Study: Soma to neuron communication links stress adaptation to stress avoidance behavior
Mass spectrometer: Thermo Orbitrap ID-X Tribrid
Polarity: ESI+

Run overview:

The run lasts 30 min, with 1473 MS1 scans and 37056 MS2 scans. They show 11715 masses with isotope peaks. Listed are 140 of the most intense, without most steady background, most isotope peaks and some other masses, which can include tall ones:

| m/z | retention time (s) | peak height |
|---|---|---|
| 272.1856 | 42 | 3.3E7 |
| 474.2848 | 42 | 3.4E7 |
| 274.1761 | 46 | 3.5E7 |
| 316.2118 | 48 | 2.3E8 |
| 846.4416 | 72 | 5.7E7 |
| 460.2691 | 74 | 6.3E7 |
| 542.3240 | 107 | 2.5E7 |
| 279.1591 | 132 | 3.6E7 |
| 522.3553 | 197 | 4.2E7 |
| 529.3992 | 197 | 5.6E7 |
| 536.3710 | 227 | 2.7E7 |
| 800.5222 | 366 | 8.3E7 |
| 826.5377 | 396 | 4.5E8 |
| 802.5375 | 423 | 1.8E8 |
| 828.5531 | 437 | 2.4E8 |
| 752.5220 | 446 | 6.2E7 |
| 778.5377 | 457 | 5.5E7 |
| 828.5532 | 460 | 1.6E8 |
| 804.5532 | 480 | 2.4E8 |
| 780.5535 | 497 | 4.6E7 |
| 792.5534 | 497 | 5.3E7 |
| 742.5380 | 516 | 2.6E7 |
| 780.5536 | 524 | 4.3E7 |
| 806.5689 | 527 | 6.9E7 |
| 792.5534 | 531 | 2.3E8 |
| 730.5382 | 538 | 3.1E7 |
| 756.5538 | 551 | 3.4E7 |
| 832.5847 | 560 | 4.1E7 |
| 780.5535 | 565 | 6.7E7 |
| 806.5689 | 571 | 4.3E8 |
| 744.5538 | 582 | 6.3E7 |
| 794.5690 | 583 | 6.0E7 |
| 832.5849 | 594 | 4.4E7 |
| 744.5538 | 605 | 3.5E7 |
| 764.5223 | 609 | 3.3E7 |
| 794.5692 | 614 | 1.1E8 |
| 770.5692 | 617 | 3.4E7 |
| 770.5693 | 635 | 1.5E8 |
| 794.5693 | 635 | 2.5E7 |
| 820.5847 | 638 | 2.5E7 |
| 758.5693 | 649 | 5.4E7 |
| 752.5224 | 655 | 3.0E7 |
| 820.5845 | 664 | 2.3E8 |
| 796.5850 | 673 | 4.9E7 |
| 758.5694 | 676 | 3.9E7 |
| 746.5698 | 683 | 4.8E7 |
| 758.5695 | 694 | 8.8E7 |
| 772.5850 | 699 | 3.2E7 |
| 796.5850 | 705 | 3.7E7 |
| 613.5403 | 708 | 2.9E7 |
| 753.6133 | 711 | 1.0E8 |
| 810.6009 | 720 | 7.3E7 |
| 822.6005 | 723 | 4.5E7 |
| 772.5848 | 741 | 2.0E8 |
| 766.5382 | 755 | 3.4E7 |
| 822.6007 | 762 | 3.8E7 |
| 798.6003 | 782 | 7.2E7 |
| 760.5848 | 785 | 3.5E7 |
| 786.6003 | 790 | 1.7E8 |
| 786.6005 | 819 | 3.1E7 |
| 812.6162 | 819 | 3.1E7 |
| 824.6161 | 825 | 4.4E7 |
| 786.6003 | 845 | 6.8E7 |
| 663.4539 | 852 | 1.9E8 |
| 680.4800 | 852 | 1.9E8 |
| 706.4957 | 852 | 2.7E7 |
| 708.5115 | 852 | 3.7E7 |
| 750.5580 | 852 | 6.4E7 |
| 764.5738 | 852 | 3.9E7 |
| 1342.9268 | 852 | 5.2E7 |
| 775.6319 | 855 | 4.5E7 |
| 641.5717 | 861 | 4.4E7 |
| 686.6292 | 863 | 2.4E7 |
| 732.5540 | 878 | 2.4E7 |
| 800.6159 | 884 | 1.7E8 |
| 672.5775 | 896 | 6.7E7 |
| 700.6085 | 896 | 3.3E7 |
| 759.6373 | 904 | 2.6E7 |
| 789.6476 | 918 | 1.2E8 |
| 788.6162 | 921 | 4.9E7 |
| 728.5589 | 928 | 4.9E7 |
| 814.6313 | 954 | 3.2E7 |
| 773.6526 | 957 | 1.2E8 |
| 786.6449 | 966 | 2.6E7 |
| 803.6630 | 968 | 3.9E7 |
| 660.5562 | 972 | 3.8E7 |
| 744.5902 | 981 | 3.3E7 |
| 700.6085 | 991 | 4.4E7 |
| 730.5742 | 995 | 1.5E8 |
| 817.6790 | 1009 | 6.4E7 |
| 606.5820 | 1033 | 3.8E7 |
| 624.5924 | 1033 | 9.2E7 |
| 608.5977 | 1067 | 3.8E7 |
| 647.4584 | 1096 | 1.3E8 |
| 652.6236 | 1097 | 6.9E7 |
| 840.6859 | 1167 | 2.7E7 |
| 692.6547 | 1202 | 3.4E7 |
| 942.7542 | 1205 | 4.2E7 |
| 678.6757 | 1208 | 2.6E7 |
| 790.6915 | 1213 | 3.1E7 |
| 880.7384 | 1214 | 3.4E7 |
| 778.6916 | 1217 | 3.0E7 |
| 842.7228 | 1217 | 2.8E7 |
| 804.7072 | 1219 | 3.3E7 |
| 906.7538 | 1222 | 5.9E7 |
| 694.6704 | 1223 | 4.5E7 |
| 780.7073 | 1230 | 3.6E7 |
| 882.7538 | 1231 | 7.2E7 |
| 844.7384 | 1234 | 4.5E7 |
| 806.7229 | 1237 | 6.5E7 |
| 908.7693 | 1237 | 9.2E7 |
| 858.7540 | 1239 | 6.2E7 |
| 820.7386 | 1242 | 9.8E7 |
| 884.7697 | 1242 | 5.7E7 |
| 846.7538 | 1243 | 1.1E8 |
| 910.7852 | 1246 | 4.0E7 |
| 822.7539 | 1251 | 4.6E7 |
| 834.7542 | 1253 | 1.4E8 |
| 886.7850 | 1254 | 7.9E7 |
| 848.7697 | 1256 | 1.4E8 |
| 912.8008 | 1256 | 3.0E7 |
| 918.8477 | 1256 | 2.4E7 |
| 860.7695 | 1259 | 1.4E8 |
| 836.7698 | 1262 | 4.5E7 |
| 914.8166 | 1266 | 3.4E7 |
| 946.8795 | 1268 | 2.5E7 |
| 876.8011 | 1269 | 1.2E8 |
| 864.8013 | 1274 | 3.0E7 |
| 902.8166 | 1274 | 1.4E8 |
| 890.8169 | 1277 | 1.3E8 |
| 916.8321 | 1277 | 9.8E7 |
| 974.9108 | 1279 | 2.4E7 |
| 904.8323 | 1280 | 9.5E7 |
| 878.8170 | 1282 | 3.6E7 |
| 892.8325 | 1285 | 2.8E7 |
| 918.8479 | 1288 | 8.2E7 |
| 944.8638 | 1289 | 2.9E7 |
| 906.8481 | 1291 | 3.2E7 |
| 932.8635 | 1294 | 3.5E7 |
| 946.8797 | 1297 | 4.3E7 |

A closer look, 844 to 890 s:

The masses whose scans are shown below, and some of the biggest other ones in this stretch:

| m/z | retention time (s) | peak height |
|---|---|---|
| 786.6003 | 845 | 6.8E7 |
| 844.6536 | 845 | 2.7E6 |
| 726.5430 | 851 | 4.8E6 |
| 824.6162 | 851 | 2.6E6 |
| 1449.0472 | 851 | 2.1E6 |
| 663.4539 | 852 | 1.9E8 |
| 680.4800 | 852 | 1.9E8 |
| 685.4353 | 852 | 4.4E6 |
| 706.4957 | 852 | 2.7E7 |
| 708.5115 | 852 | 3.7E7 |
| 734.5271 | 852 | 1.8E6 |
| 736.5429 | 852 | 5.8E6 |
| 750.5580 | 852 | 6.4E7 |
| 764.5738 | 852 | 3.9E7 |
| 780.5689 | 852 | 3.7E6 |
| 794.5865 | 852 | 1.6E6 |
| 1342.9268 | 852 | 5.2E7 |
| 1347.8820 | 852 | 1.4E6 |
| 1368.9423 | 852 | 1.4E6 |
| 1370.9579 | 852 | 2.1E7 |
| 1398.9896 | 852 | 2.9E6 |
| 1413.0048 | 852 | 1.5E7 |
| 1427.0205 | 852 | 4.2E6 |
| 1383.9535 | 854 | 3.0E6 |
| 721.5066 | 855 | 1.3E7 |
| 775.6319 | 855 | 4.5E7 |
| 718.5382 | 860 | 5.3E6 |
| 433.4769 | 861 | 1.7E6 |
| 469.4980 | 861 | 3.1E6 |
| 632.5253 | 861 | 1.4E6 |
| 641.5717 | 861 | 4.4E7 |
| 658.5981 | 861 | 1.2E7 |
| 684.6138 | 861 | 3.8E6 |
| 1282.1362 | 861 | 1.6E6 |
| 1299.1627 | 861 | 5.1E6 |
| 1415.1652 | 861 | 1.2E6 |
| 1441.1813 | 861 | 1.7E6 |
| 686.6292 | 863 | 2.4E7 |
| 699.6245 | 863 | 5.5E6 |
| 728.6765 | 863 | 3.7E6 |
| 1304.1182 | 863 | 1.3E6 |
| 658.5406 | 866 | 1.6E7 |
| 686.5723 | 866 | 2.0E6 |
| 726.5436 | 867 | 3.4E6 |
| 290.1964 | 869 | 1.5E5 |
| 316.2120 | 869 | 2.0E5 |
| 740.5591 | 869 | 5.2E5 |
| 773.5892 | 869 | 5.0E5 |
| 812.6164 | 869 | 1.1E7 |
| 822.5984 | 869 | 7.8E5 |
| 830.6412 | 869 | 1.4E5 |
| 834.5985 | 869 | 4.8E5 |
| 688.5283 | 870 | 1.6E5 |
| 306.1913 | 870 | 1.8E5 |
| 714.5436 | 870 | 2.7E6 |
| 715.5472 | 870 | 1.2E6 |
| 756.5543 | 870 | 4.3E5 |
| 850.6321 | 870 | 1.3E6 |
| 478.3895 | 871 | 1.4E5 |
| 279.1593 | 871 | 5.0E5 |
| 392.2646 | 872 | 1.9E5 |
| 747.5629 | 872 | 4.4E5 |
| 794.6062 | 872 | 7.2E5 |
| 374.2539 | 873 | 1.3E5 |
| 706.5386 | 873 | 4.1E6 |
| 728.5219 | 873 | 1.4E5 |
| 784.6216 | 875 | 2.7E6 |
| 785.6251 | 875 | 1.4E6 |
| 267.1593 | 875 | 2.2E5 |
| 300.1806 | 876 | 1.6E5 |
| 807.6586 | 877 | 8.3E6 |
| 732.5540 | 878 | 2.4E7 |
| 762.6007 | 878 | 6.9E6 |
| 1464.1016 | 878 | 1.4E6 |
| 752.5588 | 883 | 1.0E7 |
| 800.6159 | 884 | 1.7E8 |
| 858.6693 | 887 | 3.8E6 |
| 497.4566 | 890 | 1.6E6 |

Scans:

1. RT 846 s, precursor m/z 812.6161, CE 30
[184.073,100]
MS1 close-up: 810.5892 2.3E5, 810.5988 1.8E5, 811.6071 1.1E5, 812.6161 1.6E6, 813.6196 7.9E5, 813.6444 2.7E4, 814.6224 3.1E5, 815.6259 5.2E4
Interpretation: [M+H]+ of PC 38:3, C46H86NO8P.
Assigned peaks: 184.073 = C5H15NO4P+

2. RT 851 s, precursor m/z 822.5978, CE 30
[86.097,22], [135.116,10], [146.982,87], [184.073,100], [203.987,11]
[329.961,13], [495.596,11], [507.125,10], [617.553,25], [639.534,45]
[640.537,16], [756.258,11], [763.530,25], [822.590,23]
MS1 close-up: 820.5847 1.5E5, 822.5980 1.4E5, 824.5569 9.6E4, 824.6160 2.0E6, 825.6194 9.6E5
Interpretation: Composition C45H86NNaO8P+; not identified further. Likely class: Glycerophospholipids. This ion alone may not settle the call.
Assigned peaks: 822.590 = C45H86NNaO8P+ (precursor); 639.534 = C42H71O4+; 617.553 = C43H71NO+•; 146.982 = C2H5NaO4P+; 135.116 = C10H15+; 86.097 = C5H12N+

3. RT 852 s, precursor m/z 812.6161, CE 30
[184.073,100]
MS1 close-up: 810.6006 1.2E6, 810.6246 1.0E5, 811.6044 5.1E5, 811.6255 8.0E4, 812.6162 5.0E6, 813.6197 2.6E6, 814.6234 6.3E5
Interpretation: [M+H]+ of PC 38:3, C46H86NO8P.
Assigned peaks: 184.073 = C5H15NO4P+

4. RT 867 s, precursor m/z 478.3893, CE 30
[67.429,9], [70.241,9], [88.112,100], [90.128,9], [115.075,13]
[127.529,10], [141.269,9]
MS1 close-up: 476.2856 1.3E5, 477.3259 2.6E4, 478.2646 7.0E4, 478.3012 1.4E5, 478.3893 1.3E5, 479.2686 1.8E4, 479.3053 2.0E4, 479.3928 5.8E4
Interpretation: Ion formula probably C29H52NO4+. Likely class: Steroids and steroid derivatives. The spectrum may be mixed.
Assigned peaks: 115.075 = C6H11O2+; 88.112 = C5H14N+

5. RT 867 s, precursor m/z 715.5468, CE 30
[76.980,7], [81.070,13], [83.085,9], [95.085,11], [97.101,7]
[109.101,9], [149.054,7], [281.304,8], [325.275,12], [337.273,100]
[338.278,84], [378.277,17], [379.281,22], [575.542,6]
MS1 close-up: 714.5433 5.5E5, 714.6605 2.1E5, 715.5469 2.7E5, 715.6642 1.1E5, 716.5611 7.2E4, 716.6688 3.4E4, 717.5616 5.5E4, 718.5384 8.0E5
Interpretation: Composition C40H77NO7P+; not identified further. Likely class: Glycerophospholipids. What was isolated is the M+1 isotope of that ion.

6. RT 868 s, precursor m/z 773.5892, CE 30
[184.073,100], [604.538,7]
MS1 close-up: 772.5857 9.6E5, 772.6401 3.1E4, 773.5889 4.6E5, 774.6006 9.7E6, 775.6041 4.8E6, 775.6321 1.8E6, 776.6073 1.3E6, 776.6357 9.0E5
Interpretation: Probably PE 38:2, C43H82NO8P, as [M+H]+. What was isolated is the M+1 isotope of that ion.

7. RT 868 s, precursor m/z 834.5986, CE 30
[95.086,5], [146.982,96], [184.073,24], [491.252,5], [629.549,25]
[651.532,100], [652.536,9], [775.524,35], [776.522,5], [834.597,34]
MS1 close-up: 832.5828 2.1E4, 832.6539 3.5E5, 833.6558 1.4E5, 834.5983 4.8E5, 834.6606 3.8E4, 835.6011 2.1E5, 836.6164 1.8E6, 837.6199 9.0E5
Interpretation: Ion formula probably C46H86NNaO8P+. Likely class: Glycerophospholipids.
Assigned peaks: 834.597 = C46H86NNaO8P+ (precursor); 775.524 = C43H77NaO8P+ loss of C3H9N; 629.549 = C41H73O4+; 491.252 = C25H41NaO6P+; 146.982 = C2H5NaO4P+; 95.086 = C7H11+

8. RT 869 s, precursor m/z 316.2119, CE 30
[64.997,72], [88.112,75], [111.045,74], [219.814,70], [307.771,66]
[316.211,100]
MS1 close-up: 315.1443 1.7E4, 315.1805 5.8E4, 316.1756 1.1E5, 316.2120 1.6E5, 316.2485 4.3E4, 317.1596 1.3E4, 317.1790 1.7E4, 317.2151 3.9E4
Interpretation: Ion formula probably C16H30NO5+. A better scan would help confirm this.

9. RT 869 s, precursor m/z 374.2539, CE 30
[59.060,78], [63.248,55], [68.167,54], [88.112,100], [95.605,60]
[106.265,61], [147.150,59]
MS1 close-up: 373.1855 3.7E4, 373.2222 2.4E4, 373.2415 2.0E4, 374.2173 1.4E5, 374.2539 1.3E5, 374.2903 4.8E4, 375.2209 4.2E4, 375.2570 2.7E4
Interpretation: Ion formula probably C19H36NO6+. A better scan would help confirm this. Much of the strong signal is not assigned to this ion. The spectrum may be mixed.

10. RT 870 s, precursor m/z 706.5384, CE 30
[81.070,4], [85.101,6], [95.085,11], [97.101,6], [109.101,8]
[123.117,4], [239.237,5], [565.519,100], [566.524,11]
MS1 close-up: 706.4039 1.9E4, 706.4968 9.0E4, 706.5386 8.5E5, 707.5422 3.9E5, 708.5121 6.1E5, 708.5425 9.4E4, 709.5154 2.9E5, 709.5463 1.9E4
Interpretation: PE 33:0, C38H76NO8P, [M+H]+; phosphatidylethanolamine by its class-specific fragments. Only the total of carbons and double bonds is known.
Assigned peaks: 565.519 = C36H69O4+ loss of C2H8NO4P; 239.237 = C16H31O+; 123.117 = C9H15+; 109.101 = C8H13+; 97.101 = C7H13+; 95.085 = C7H11+; 85.101 = C6H13+; 81.070 = C6H9+

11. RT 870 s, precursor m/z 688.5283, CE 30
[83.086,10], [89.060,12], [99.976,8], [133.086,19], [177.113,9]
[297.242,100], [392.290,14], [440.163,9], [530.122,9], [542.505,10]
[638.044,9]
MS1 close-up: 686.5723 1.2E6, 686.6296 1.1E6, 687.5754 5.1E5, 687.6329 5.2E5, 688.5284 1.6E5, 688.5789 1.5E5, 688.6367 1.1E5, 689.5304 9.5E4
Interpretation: Ion formula probably C38H75NO7P+. Likely class: Glycerophospholipids. The spectrum may be mixed.
Assigned peaks: 297.242 = C18H33O3+; 83.086 = C6H11+

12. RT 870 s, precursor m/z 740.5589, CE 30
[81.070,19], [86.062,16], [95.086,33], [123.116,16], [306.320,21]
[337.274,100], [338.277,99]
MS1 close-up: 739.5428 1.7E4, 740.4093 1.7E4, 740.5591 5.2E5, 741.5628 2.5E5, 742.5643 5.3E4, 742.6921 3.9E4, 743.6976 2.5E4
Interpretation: Composition C42H79NO7P+; not identified further. Likely class: Glycerophospholipids.
Assigned peaks: 337.274 = C21H37O3+; 123.116 = C9H15+; 95.086 = C7H11+; 81.070 = C6H9+

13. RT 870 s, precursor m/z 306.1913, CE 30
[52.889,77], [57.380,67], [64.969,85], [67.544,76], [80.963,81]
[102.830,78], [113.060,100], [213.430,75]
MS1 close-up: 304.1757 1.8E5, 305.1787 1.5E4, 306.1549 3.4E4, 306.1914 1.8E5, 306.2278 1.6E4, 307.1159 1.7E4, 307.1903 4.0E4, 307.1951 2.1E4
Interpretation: Ion formula probably C14H28NO6+. A better scan would help confirm this. Much of the strong signal is not assigned to this ion.

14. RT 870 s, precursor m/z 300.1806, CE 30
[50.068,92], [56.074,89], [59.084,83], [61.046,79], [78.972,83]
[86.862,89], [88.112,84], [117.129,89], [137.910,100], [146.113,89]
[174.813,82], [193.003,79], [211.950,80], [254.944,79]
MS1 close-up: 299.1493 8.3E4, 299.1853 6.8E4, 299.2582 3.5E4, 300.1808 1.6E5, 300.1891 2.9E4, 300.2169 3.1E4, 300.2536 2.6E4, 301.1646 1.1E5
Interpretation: Ion formula probably C15H26NO5+. A better scan would help confirm this. Much of the strong signal is not assigned to this ion.

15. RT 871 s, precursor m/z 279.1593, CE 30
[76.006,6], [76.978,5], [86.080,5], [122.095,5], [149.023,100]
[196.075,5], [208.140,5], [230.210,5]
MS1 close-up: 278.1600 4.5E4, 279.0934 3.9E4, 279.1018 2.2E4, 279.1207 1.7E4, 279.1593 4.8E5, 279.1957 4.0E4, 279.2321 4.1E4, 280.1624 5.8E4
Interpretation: Ion formula probably C16H23O4+.
Possible structures for C16H22O4 [M+H]+ (probability): 0.15 Dibutyl phthalate, CCCCOC(=O)c1ccccc1C(=O)OCCCC; 0.03 Diisobutyl phthalate, CC(C)COC(=O)c1ccccc1C(=O)OCC(C)C; 0.82 other
Assigned peaks: 149.023 = C8H5O3+ loss of C8H18O

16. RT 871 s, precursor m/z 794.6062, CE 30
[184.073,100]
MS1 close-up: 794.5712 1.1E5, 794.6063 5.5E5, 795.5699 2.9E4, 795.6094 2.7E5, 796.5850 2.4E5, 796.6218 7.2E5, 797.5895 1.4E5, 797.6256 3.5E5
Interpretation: Likely formula C46H84NO7P ([M+H]+, ion C46H85NO7P+). Likely class: Glycerophospholipids.
Assigned peaks: 184.073 = C5H15NO4P+

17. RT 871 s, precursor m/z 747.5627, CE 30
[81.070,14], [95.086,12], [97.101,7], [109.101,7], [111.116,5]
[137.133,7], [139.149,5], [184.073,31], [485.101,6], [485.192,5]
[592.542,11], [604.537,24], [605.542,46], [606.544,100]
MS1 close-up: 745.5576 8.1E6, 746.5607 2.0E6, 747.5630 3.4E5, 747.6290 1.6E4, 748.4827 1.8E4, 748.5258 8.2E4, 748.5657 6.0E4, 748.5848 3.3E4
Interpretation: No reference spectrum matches. Candidate ion formulas, none certain: C40H80N2O8P+, score 0.17. Precursor loses C2H8NO4P to 606.544. Small ions: 109.101 C8H13+, 97.101 C7H13+, 81.070 C6H9+.

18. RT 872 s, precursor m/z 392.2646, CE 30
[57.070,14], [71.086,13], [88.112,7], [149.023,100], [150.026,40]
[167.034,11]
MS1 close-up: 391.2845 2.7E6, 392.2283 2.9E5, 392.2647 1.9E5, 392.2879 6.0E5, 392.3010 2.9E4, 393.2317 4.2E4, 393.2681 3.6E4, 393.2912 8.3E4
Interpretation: Ion formula probably C19H38NO7+. This ion alone may not settle the call. The spectrum may be mixed.
Assigned peaks: 167.034 = C8H7O4+; 149.023 = C8H5O3+; 88.112 = C5H14N+; 71.086 = C5H11+; 57.070 = C4H9+

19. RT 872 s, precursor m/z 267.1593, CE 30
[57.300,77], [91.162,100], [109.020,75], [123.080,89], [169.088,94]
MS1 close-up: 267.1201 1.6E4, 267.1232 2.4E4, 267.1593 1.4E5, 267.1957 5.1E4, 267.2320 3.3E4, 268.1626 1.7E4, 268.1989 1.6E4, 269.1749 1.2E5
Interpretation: Composition C15H23O4+; not identified further. A better scan would help confirm this. Much of the strong signal is not assigned to this ion.

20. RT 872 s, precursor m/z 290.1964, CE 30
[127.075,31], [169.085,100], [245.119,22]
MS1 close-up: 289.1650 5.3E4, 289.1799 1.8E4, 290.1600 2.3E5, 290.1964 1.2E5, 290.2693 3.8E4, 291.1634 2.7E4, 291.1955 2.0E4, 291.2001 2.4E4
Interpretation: Ion formula probably C14H28NO5+. A better scan would help confirm this. Much of the strong signal is not assigned to this ion. The spectrum may be mixed.

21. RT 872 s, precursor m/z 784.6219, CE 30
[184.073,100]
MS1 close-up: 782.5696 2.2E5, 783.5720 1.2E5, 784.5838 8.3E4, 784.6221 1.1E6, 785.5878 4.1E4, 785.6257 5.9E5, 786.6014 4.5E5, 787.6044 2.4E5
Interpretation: Ion formula probably C45H87NO7P+.
Assigned peaks: 184.073 = C5H15NO4P+

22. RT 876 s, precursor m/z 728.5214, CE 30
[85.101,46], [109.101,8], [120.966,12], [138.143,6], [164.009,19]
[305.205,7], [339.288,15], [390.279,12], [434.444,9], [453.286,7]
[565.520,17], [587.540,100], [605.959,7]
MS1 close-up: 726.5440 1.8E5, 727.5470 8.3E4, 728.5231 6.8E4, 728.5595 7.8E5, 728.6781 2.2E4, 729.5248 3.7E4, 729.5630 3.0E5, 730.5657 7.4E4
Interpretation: Elutes with scan 10, and the two masses fit one molecule, C38H76NO8P, as [M+H]+ there and [M+Na]+ here. Probably PE 33:0, C38H76NO8P, as [M+Na]+. This ion alone may not settle the call. The spectrum may be mixed.
Assigned peaks: 390.279 = C27H36NO+; 339.288 = C21H39O3+; 164.009 = C2H8NNaO4P+; 109.101 = C8H13+; 85.101 = C6H13+

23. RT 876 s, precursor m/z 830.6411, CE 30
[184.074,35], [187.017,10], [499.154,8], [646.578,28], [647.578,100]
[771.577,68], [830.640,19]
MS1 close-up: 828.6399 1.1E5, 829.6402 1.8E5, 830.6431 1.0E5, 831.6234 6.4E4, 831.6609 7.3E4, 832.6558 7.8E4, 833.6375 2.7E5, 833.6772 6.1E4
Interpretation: Ion formula probably C44H91N2NaO8P+. What was isolated is the M+1 isotope of that ion.

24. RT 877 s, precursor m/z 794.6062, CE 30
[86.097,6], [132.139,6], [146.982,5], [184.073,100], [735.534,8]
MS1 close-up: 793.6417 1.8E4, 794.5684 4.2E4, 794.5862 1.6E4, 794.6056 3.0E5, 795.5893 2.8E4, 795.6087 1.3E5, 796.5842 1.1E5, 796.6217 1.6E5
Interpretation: Likely formula C46H84NO7P ([M+H]+, ion C46H85NO7P+). Likely class: Glycerophospholipids.
Assigned peaks: 184.073 = C5H15NO4P+; 132.139 = C7H18NO+; 86.097 = C5H12N+

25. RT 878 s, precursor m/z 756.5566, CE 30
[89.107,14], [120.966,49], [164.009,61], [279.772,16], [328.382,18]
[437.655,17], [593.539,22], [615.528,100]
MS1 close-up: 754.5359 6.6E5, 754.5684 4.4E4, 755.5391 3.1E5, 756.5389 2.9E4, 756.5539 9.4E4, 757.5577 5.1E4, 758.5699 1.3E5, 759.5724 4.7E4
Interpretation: Ion formula probably C42H79NO8P+. A better scan would help confirm this.

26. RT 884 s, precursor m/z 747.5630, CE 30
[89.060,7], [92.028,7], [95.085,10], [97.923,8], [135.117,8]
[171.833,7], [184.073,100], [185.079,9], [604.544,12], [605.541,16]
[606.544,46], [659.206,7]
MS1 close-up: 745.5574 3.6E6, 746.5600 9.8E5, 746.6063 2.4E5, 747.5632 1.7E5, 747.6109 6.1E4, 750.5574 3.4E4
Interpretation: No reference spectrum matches. Formula: undetermined. Precursor loses C2H8NO4P to 606.544. Small ions: 135.117 C10H15+, 95.085 C7H11+.

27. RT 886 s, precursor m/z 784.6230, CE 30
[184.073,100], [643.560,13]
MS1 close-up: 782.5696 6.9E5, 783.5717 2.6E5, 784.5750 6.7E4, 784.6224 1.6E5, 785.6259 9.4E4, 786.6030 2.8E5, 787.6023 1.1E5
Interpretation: Composition C45H87NO7P+; not identified further. Likely class: Glycerophospholipids. A better scan would help confirm this.
Assigned peaks: 184.073 = C5H15NO4P+

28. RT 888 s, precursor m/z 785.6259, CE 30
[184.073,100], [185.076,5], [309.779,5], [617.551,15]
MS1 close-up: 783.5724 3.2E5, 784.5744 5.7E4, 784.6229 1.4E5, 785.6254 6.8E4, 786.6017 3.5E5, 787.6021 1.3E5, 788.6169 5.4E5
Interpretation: Ion formula probably C45H87NO7P+.

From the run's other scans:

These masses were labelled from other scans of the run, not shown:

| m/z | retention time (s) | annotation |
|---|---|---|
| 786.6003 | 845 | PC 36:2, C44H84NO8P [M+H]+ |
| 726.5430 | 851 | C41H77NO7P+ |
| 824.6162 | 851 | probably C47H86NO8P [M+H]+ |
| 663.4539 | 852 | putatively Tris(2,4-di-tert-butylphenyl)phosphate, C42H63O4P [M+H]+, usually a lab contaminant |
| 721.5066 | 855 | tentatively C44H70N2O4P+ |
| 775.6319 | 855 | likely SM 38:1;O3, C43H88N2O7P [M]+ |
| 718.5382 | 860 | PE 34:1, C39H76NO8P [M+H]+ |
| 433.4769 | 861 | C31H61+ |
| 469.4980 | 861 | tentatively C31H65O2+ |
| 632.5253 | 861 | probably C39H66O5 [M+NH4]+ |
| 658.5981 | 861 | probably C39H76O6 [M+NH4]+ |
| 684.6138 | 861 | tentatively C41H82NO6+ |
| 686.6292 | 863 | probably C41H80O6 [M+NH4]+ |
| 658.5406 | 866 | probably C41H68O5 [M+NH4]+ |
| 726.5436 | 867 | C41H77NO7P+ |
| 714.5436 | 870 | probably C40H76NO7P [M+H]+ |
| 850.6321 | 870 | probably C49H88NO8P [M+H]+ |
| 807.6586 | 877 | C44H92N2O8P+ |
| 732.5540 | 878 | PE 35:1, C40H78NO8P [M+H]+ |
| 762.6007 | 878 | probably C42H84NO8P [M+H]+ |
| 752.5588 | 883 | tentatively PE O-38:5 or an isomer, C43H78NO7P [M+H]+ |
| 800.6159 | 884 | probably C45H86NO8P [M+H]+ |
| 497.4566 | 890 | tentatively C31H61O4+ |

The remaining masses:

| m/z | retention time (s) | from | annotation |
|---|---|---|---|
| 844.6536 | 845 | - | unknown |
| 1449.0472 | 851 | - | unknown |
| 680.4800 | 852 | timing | probably [M+NH4]+ of the molecule that gives 663.4539 (putatively Tris(2,4-di-tert-butylphenyl)phosphate), usually a lab contaminant |
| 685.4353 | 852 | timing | probably [M+Na]+ of the molecule that gives 663.4539 (putatively Tris(2,4-di-tert-butylphenyl)phosphate), usually a lab contaminant |
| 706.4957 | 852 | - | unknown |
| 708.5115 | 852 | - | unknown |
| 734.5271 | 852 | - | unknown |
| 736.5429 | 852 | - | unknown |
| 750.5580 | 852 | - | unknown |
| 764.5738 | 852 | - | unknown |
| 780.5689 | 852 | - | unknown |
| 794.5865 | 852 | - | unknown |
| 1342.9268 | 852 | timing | probably [2M+NH4]+ of the molecule that gives 663.4539 (putatively Tris(2,4-di-tert-butylphenyl)phosphate), usually a lab contaminant |
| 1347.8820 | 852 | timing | probably [2M+Na]+ of the molecule that gives 663.4539 (putatively Tris(2,4-di-tert-butylphenyl)phosphate), usually a lab contaminant |
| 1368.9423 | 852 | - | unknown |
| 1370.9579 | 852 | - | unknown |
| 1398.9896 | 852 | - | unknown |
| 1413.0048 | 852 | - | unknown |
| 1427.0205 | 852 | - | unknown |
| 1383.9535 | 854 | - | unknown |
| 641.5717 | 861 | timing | probably [M+H]+ of the molecule that gives 658.5981 (C39H76O6) |
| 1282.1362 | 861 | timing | probably [2M+H]+ of the molecule that gives 658.5981 (C39H76O6) |
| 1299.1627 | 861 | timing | probably [2M+NH4]+ of the molecule that gives 658.5981 (C39H76O6) |
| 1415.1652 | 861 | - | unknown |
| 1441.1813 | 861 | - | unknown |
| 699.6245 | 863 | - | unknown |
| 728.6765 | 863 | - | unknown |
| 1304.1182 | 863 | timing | probably [2M+Na]+ of the molecule that gives 658.5981 (C39H76O6) |
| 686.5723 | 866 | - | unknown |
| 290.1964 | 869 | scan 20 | tentatively C14H28NO5+ (the spectrum may be mixed) |
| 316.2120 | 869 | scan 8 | tentatively C16H30NO5+ |
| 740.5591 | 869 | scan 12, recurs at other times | C42H79NO7P+ (perhaps background, or a peak's tail) |
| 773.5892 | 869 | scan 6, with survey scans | probably an isotope peak of 772.5860 |
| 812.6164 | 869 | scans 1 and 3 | PC 38:3, C46H86NO8P [M+H]+ |
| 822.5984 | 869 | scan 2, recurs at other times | probably C45H86NNaO8P+ (perhaps background, or a peak's tail) |
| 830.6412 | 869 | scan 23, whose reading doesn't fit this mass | unknown |
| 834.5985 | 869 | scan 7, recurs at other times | tentatively C46H86NNaO8P+ (perhaps background, or a peak's tail) |
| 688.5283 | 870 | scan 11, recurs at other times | tentatively C38H75NO7P+ (the spectrum may be mixed) (perhaps background, or a peak's tail) |
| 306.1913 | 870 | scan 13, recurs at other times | tentatively C14H28NO6+ (the spectrum may be mixed) (perhaps background, or a peak's tail) |
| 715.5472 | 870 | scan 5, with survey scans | probably an isotope peak of 714.5436 |
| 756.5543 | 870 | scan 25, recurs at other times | tentatively C42H79NO8P+ (perhaps background, or a peak's tail) |
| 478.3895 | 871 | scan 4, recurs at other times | tentatively C29H52NO4+ (the spectrum may be mixed) (perhaps background, or a peak's tail) |
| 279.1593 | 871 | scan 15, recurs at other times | tentatively C16H23O4+ (perhaps background, or a peak's tail) |
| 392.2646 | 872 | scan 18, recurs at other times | tentatively C19H38NO7+ (the spectrum may be mixed) (perhaps background, or a peak's tail) |
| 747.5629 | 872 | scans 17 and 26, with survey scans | probably an isotope peak of 744.5541 |
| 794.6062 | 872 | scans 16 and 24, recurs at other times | probably C46H84NO7P [M+H]+ (perhaps background, or a peak's tail) |
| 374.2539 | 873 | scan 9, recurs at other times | tentatively C19H36NO6+ (the spectrum may be mixed) (perhaps background, or a peak's tail) |
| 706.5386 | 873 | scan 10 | PE 33:0, C38H76NO8P [M+H]+ |
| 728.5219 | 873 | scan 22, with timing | probably [M+Na]+ of the molecule that gives 706.5386 (PE 33:0) |
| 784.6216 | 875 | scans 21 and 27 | tentatively C45H87NO7P+ |
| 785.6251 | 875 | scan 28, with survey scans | probably an isotope peak of 784.6216 |
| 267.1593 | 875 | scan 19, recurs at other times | probably C15H23O4+ (the spectrum may be mixed) (perhaps background, or a peak's tail) |
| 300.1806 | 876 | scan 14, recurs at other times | tentatively C15H26NO5+ (the spectrum may be mixed) (perhaps background, or a peak's tail) |
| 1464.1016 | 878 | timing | probably [2M+H]+ of the molecule that gives 732.5540 (PE 35:1) |
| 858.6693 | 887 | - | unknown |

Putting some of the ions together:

- At 852 s, 5 masses probably come from one molecule, putatively Tris(2,4-di-tert-butylphenyl)phosphate (C42H63O4P), usually a lab contaminant: 663.4539 [M+H]+, 685.4353 [M+Na]+, 680.4800 [M+NH4]+, 1347.8820 [2M+Na]+ and 1342.9268 [2M+NH4]+.
- At 861 s, 5 masses probably come from one molecule, C39H76O6: 658.5981 [M+NH4]+, 641.5717 [M+H]+, 1282.1362 [2M+H]+, 1304.1182 [2M+Na]+ and 1299.1627 [2M+NH4]+.
- At 873 s, 2 masses probably come from one molecule, PE 33:0 (C38H76NO8P): 706.5386 [M+H]+ and 728.5219 [M+Na]+.
- At 878 s, 2 masses probably come from one molecule, PE 35:1 (C40H78NO8P): 732.5540 [M+H]+ and 1464.1016 [2M+H]+.